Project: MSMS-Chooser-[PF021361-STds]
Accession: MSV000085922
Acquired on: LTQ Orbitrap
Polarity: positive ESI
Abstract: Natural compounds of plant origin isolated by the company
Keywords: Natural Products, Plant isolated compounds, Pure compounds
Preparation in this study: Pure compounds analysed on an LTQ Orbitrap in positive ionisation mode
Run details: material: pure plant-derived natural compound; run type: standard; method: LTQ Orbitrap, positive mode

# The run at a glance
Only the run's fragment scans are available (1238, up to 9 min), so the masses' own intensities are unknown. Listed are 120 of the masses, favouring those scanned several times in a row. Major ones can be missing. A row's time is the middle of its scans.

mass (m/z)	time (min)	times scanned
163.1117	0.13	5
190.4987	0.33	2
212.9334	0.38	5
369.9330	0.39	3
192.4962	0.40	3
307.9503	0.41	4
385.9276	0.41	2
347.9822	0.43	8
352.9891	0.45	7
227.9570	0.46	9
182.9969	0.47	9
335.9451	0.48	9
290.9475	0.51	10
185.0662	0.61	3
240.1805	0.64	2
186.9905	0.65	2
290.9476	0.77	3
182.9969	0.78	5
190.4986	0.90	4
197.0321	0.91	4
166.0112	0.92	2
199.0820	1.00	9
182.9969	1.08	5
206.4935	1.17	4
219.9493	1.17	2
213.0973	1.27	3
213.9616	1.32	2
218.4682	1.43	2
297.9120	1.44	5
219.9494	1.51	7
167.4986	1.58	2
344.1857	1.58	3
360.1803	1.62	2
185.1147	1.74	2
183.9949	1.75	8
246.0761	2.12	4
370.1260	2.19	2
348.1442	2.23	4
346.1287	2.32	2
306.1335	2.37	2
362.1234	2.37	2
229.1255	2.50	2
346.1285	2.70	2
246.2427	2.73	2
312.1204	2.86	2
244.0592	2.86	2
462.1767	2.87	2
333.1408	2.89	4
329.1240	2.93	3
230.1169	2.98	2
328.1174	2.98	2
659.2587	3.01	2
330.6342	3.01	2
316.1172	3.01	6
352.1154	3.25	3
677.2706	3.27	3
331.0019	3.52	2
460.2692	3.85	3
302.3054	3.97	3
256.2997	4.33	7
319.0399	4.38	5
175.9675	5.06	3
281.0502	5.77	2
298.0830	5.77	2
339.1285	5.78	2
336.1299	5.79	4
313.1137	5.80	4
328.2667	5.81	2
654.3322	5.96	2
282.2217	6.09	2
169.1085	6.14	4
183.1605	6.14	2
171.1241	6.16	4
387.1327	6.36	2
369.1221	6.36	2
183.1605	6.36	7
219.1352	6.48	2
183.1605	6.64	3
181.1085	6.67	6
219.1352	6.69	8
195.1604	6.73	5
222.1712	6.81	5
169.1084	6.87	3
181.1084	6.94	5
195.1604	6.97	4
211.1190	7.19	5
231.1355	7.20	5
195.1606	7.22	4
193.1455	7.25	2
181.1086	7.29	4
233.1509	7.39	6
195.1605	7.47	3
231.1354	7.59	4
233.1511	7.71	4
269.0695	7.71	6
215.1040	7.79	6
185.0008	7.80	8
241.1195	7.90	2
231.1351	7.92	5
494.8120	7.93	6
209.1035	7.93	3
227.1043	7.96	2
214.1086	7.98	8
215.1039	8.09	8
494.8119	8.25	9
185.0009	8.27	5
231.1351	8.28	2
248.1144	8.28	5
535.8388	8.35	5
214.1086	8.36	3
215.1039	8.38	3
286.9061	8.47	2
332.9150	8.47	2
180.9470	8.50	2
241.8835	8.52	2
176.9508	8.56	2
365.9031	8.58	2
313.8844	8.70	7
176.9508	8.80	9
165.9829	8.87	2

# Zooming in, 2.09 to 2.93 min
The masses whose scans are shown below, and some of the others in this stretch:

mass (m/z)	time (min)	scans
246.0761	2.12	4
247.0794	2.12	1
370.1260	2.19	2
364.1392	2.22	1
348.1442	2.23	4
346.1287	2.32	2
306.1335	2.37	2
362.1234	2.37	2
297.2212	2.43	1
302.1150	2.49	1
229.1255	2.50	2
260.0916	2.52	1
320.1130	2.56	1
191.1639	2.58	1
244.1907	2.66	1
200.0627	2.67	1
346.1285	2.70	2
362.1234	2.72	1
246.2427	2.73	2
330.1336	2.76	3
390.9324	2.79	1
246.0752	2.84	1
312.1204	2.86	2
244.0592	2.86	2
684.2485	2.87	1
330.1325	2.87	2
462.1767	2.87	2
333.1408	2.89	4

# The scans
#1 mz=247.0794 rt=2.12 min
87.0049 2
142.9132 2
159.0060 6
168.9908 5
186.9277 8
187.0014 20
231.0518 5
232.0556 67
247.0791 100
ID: Tentative composition C13H12NO4+. The selected precursor is its M+1 isotope peak.

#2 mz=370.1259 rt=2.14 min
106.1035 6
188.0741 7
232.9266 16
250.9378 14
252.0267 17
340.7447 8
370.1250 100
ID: Ion formula C18H21NNaO6+; adduct and structure open. Another ion of the same compound would help confirm this.

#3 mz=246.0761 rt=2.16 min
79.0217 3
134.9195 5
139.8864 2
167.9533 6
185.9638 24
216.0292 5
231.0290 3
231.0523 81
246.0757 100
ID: Tentatively Haplopine, COc1c2ccoc2nc2c(OC)c(O)ccc12 or a related isomer (C13H11NO4, [M+H]+). Likely class: Quinolines and derivatives.
Candidates for C13H11NO4 [M+H]+, with the chance of each: Haplopine, COc1c2ccoc2nc2c(OC)c(O)ccc12: 0.36; 4,8-dimethoxyfuro[2,3-b]quinolin-5-ol, COc1ccc(O)c2c(OC)c3ccoc3nc12: 0.06; 4,7-Dimethoxyfuro[2,3-b]quinolin-8-ol, COc1ccc2c(OC)c3ccoc3nc2c1O: 0.05; COc1cc2c(OC)c3ccoc3nc2cc1O: 0.05; none of these: 0.48
Peak assignments: 246.0757 = C13H12NO4+ (precursor); 216.0292 = C11H6NO4+

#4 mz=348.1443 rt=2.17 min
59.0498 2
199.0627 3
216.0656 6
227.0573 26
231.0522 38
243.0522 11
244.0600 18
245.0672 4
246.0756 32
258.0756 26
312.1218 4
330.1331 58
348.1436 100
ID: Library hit: Evoxine; C18H21NO6; [M+H]+; COc1c2ccoc2nc2c(OC)c(OCC(O)C(C)(C)O)ccc12. Belongs to Quinolines and derivatives.
Peak assignments: 348.1436 = C18H22NO6+ (precursor); 330.1331 = C18H20NO5+; 312.1218 = C18H18NO4+; 258.0756 = C14H12NO4+; 246.0756 = C13H12NO4+; 244.0600 = C13H10NO4+; 216.0656 = C12H10NO3+

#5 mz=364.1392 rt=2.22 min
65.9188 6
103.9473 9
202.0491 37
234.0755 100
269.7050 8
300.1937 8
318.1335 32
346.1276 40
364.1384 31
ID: Tentative composition C18H22NO7+. Another ion of the same compound would help confirm this.
Peak assignments: 364.1384 = C18H22NO7+ (precursor); 346.1276 = C18H20NO6+; 318.1335 = C17H20NO5+; 234.0755 = C12H12NO4+; 202.0491 = C11H8NO3+

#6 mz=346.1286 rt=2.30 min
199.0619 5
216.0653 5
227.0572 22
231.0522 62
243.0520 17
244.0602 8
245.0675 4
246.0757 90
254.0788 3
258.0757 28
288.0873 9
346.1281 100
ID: C18H20NO6+; most likely C18H19NO6 as [M+H]+. No structure assigned. Likely class: Quinolines and derivatives.
Peak assignments: 346.1281 = C18H20NO6+ (precursor); 288.0873 = C15H14NO5+; 258.0757 = C14H12NO4+; 246.0757 = C13H12NO4+; 244.0602 = C13H10NO4+; 216.0653 = C12H10NO3+; 199.0619 = C9H11O5+

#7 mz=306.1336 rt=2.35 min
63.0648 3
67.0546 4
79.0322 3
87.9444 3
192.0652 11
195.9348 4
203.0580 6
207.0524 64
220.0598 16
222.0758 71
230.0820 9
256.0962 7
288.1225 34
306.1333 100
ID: C16H20NO5+; most likely C16H19NO5 as [M+H]+. No structure assigned. Likely class: Quinolines and derivatives.
Peak assignments: 306.1333 = C16H20NO5+ (precursor); 288.1225 = C16H18NO4+; 256.0962 = C15H14NO3+; 230.0820 = C13H12NO3+; 222.0758 = C11H12NO4+; 220.0598 = C11H10NO4+; 192.0652 = C10H10NO3+; 67.0546 = C5H7+

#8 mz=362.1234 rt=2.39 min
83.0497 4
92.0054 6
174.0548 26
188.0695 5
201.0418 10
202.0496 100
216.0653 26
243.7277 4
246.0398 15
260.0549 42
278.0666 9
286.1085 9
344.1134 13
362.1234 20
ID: Tentative composition C18H20NO7+.
Peak assignments: 362.1234 = C18H20NO7+ (precursor); 344.1134 = C18H18NO6+; 286.1085 = C16H16NO4+; 278.0666 = C13H12NO6+; 260.0549 = C13H10NO5+; 246.0398 = C12H8NO5+; 216.0653 = C12H10NO3+; 202.0496 = C11H8NO3+; 188.0695 = C11H10NO2+; 174.0548 = C10H8NO2+; 83.0497 = C5H7O+

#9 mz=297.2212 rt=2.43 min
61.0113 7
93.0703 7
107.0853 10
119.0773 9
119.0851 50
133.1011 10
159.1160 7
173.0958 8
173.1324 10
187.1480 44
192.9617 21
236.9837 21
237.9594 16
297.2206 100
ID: By mass alone: 93.0703 C7H9+.

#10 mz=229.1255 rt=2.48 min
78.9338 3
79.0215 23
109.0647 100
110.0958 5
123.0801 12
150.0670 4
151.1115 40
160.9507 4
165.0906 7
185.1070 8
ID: Ranked ion formulas (unconfirmed): C12H21O2S+ 0.71. Assuming C12H21O2S+: assigned product ions: 165.0906 C10H13O2+, 151.1115 C10H15O+, 123.0801 C8H11O+, 109.0647 C7H9O+, 79.0215 C2H7OS+.

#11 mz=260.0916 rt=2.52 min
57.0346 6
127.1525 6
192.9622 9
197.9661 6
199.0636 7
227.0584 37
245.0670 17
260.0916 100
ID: Tentatively Skimmianine, COc1ccc2c(OC)c3ccoc3nc2c1OC (C14H13NO4, [M+H]+). Likely class: Quinolines and derivatives.
Candidates for C14H13NO4 [M+H]+, with the chance of each: Skimmianine, COc1ccc2c(OC)c3ccoc3nc2c1OC: 0.54; 2,3,4-trimethoxyfuro[2,3-h]quinoline, COc1nc2c(ccc3occc32)c(OC)c1OC: 0.06; Isoskimmianine, COc1ccc2c(=O)c3ccoc3n(C)c2c1OC: 0.06; none of these: 0.34
Peak assignments: 260.0916 = C14H14NO4+ (precursor); 57.0346 = C3H5O+

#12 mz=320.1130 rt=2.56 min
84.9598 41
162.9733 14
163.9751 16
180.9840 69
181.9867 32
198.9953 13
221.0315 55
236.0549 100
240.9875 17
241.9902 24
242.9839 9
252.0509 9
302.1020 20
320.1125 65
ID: Mass differences fit H2O to 302.1020.

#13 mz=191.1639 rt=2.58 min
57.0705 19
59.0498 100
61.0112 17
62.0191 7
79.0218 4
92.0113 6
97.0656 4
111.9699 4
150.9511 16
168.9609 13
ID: C10H23O3+; most likely C10H22O3 as [M+H]+. No structure assigned.
Candidates for C10H22O3 [M+H]+, with the chance of each: 3-(3-butoxypropoxy)propan-1-ol, CCCCOCCCOCCCO (in silico): 0.06; 1-(1-butoxypropan-2-yloxy)propan-2-ol, CCCCOCC(C)OCC(C)O: 0.05; none of these: 0.89
Peak assignments: 97.0656 = C6H9O+; 59.0498 = C3H7O+; 57.0705 = C4H9+

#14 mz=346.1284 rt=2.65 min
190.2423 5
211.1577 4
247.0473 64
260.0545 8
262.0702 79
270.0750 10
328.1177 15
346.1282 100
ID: Ion formula C18H20NO6+; adduct and structure open.
Peak assignments: 346.1282 = C18H20NO6+ (precursor); 328.1177 = C18H18NO5+; 270.0750 = C15H12NO4+; 262.0702 = C13H12NO5+; 260.0545 = C13H10NO5+

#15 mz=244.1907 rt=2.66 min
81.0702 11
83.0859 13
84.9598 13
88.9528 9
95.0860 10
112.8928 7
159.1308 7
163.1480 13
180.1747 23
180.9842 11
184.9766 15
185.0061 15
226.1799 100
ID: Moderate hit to N-Undecanoylglycine, CCCCCCCCCCC(=O)NCC(=O)O; C13H25NO3 as [M+H]+. The formula is firmer than the structure. Chain, branch and double-bond positions are not determined. (Organic acids and derivatives / Carboxylic acids and derivatives).
Peak assignments: 226.1799 = C13H24NO2+; 180.1747 = C12H22N+; 163.1480 = C12H19+; 95.0860 = C7H11+; 83.0859 = C6H11+; 81.0702 = C6H9+

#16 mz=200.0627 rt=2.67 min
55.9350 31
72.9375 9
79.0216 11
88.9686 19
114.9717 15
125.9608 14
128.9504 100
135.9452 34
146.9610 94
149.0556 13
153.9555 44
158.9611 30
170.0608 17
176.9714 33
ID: Likely inorganic or metal-containing ion.

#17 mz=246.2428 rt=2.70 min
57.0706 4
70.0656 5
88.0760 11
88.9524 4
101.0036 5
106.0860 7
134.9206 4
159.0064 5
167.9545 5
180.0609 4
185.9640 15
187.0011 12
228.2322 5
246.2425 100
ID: Ion formula C14H32NO2+; adduct and structure open.

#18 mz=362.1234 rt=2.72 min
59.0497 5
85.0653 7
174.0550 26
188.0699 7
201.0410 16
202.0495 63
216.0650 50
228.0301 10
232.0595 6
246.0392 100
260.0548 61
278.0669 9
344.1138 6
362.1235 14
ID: Tentative composition C18H20NO7+.
Peak assignments: 362.1235 = C18H20NO7+ (precursor); 344.1138 = C18H18NO6+; 278.0669 = C13H12NO6+; 260.0548 = C13H10NO5+; 246.0392 = C12H8NO5+; 232.0595 = C12H10NO4+; 216.0650 = C12H10NO3+; 202.0495 = C11H8NO3+; 201.0410 = C8H9O6+; 188.0699 = C11H10NO2+; 174.0550 = C10H8NO2+; 85.0653 = C5H9O+; 59.0497 = C3H7O+

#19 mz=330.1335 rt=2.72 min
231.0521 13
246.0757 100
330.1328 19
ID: Tentative composition C18H20NO5+.
Candidates, with the chance of each: COc1c2ccoc2nc2c(OC)c(OCC3OC3(C)C)ccc12 as [M+H]+: 0.10; COc1cc2nc3occc3c(OC)c2cc1OCC(O)C(C)(C)O as [M+H-H2O]+: 0.03; none of these: 0.87
Peak assignments: 330.1328 = C18H20NO5+ (precursor); 246.0757 = C13H12NO4+

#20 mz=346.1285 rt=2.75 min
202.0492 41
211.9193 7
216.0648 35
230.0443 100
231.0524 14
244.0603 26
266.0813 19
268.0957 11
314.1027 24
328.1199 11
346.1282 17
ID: C18H20NO6+; most likely C18H19NO6 as [M+H]+. No structure assigned.
Peak assignments: 346.1282 = C18H20NO6+ (precursor); 328.1199 = C18H18NO5+; 314.1027 = C17H16NO5+; 268.0957 = C16H14NO3+; 266.0813 = C16H12NO3+; 244.0603 = C13H10NO4+; 230.0443 = C12H8NO4+; 216.0648 = C12H10NO3+; 202.0492 = C11H8NO3+

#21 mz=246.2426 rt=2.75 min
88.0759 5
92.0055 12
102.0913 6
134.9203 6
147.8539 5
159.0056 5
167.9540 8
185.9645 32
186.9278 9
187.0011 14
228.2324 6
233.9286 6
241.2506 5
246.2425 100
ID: C14H32NO2+; most likely C14H28O2 as [M+NH4]+. No structure assigned.

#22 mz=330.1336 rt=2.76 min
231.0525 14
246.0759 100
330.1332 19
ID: Tentative composition C18H20NO5+.
Candidates, with the chance of each: COc1c2ccoc2nc2c(OC)c(OCC3OC3(C)C)ccc12 as [M+H]+: 0.10; COc1cc2nc3occc3c(OC)c2cc1OCC(O)C(C)(C)O as [M+H-H2O]+: 0.03; none of these: 0.87
Peak assignments: 330.1332 = C18H20NO5+ (precursor); 246.0759 = C13H12NO4+

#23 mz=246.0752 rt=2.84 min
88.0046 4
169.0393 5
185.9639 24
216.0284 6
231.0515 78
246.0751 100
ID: Tentatively Haplopine, COc1c2ccoc2nc2c(OC)c(O)ccc12 or a related isomer (C13H11NO4, [M+H]+). Likely class: Quinolines and derivatives.
Candidates for C13H11NO4 [M+H]+, with the chance of each: Haplopine, COc1c2ccoc2nc2c(OC)c(O)ccc12: 0.24; 4,8-dimethoxyfuro[2,3-b]quinolin-5-ol, COc1ccc(O)c2c(OC)c3ccoc3nc12: 0.06; 4,7-Dimethoxyfuro[2,3-b]quinolin-8-ol, COc1ccc2c(OC)c3ccoc3nc2c1O: 0.05; COc1cc2c(OC)c3ccoc3nc2cc1O: 0.05; none of these: 0.60
Peak assignments: 246.0751 = C13H12NO4+ (precursor); 216.0284 = C11H6NO4+

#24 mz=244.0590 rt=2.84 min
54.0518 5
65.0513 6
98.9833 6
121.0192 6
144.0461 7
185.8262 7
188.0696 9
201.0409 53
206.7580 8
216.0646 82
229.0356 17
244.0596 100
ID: C13H10NO4+; most likely C13H9NO4 as [M+H]+. No structure assigned.
Peak assignments: 244.0596 = C13H10NO4+ (precursor); 216.0646 = C12H10NO3+; 188.0696 = C11H10NO2+; 144.0461 = C9H6NO+

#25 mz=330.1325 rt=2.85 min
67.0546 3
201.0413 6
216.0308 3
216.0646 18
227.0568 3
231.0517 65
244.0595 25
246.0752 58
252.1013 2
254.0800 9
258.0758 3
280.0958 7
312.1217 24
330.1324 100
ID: C18H20NO5+; most likely C18H19NO5 as [M+H]+. No structure assigned. Likely class: Quinolines and derivatives.
Candidates, with the chance of each: C=C(C)C(O)COc1ccc2c(OC)c3ccoc3nc2c1OC as [M+H]+: 0.18; Evoxine, COc1c2ccoc2nc2c(OC)c(OCC(O)C(C)(C)O)ccc12 as [M+H-H2O]+: 0.07; none of these: 0.75
Peak assignments: 330.1324 = C18H20NO5+ (precursor); 312.1217 = C18H18NO4+; 280.0958 = C17H14NO3+; 258.0758 = C14H12NO4+; 254.0800 = C15H12NO3+; 246.0752 = C13H12NO4+; 244.0595 = C13H10NO4+; 216.0646 = C12H10NO3+; 216.0308 = C11H6NO4+; 67.0546 = C5H7+

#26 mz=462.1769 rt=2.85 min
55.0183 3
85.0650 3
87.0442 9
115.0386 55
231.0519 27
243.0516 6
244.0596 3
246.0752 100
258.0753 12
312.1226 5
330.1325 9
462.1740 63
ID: C23H28NO9+; most likely C23H27NO9 as [M+H]+. No structure assigned. Likely class: Quinolines and derivatives.
Candidates for C23H27NO9 [M+H]+, with the chance of each: COC(=O)CCC(=O)OC(COc1ccc2c(OC)c3ccoc3nc2c1OC)C(C)(C)O (in silico): 0.11; none of these: 0.89
Peak assignments: 462.1740 = C23H28NO9+ (precursor); 330.1325 = C18H20NO5+; 312.1226 = C18H18NO4+; 258.0753 = C14H12NO4+; 246.0752 = C13H12NO4+; 243.0516 = C10H11O7+; 231.0519 = C9H11O7+; 115.0386 = C5H7O3+; 87.0442 = C4H7O2+

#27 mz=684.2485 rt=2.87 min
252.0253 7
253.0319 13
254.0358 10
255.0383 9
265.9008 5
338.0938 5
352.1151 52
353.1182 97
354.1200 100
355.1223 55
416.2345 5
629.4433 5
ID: Ranked ion formulas (unconfirmed): C29H43NNaO16+ 0.09.

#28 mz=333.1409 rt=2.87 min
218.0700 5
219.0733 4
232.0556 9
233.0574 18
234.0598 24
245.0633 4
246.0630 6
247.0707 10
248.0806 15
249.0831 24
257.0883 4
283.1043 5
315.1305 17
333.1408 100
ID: Mass differences fit H2O to 315.1305.

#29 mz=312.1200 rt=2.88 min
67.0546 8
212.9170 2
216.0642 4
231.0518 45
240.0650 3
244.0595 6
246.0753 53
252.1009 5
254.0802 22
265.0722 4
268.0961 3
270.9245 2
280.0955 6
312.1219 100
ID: Mass differences fit CH4O to 280.0955. Ranked ion formulas (unconfirmed): C13H18N3O6+ 0.51. Top candidate: [M+H]+ of C13H17N3O6. Assuming C13H18N3O6+: fragment formulas: 280.0955 C12H14N3O5+, 216.0642 C12H10NO3+, 67.0546 C5H7+.

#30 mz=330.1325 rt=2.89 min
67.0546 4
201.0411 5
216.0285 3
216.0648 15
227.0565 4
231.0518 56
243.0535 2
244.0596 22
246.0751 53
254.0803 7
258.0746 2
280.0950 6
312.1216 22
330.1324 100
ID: C18H20NO5+; most likely C18H19NO5 as [M+H]+. No structure assigned. Likely class: Quinolines and derivatives.
Candidates, with the chance of each: C=C(C)C(O)COc1ccc2c(OC)c3ccoc3nc2c1OC as [M+H]+: 0.18; Evoxine, COc1c2ccoc2nc2c(OC)c(OCC(O)C(C)(C)O)ccc12 as [M+H-H2O]+: 0.07; none of these: 0.75
Peak assignments: 330.1324 = C18H20NO5+ (precursor); 312.1216 = C18H18NO4+; 280.0950 = C17H14NO3+; 258.0746 = C14H12NO4+; 254.0803 = C15H12NO3+; 246.0751 = C13H12NO4+; 244.0596 = C13H10NO4+; 216.0648 = C12H10NO3+; 216.0285 = C11H6NO4+; 67.0546 = C5H7+

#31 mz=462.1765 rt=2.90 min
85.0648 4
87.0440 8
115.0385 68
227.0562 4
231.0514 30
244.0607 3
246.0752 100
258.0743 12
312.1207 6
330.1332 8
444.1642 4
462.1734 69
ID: C23H28NO9+; most likely C23H27NO9 as [M+H]+. No structure assigned. Likely class: Quinolines and derivatives.
Candidates for C23H27NO9 [M+H]+, with the chance of each: COC(=O)CCC(=O)OC(COc1ccc2c(OC)c3ccoc3nc2c1OC)C(C)(C)O (in silico): 0.11; none of these: 0.89
Peak assignments: 462.1734 = C23H28NO9+ (precursor); 330.1332 = C18H20NO5+; 246.0752 = C13H12NO4+; 231.0514 = C9H11O7+; 115.0385 = C5H7O3+; 87.0440 = C4H7O2+; 85.0648 = C5H9O+

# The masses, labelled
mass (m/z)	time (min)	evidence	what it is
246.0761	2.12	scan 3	tentatively Haplopine or an isomer, C13H11NO4 [M+H]+
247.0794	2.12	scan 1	perhaps an isotope peak of C13H12NO4+
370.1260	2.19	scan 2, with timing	probably [M+Na]+ of the molecule that gives 348.1442 (putatively Evoxine)
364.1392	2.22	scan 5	tentatively C18H22NO7+
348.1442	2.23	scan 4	putatively Evoxine, C18H21NO6 [M+H]+
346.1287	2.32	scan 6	probably C18H19NO6 [M+H]+
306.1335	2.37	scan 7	probably C16H19NO5 [M+H]+
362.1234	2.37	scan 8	tentatively C18H20NO7+
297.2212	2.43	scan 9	unknown
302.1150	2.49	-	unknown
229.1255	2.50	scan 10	unknown
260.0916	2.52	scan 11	tentatively Skimmianine, C14H13NO4 [M+H]+
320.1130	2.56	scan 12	unknown
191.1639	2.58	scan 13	probably C10H22O3 [M+H]+
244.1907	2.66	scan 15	tentatively N-Undecanoylglycine or an isomer, C13H25NO3 [M+H]+
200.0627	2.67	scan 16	probably an inorganic or metal-containing ion
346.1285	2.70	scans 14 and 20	probably C18H19NO6 [M+H]+
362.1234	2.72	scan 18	tentatively C18H20NO7+
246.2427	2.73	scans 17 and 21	probably C14H28O2 [M+NH4]+
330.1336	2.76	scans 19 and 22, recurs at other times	tentatively C18H20NO5+ (perhaps background, or a peak's tail)
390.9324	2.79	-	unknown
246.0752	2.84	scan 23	tentatively Haplopine or an isomer, C13H11NO4 [M+H]+
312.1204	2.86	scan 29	unknown
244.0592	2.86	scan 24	probably C13H9NO4 [M+H]+
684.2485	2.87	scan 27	unknown
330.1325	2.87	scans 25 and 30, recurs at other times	probably C18H19NO5 [M+H]+ (perhaps background, or a peak's tail)
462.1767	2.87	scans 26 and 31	probably C23H27NO9 [M+H]+
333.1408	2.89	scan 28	unknown

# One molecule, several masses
- At 2.23 min, 2 masses probably come from one molecule, putatively Evoxine (C18H21NO6): 348.1442 [M+H]+ and 370.1260 [M+Na]+.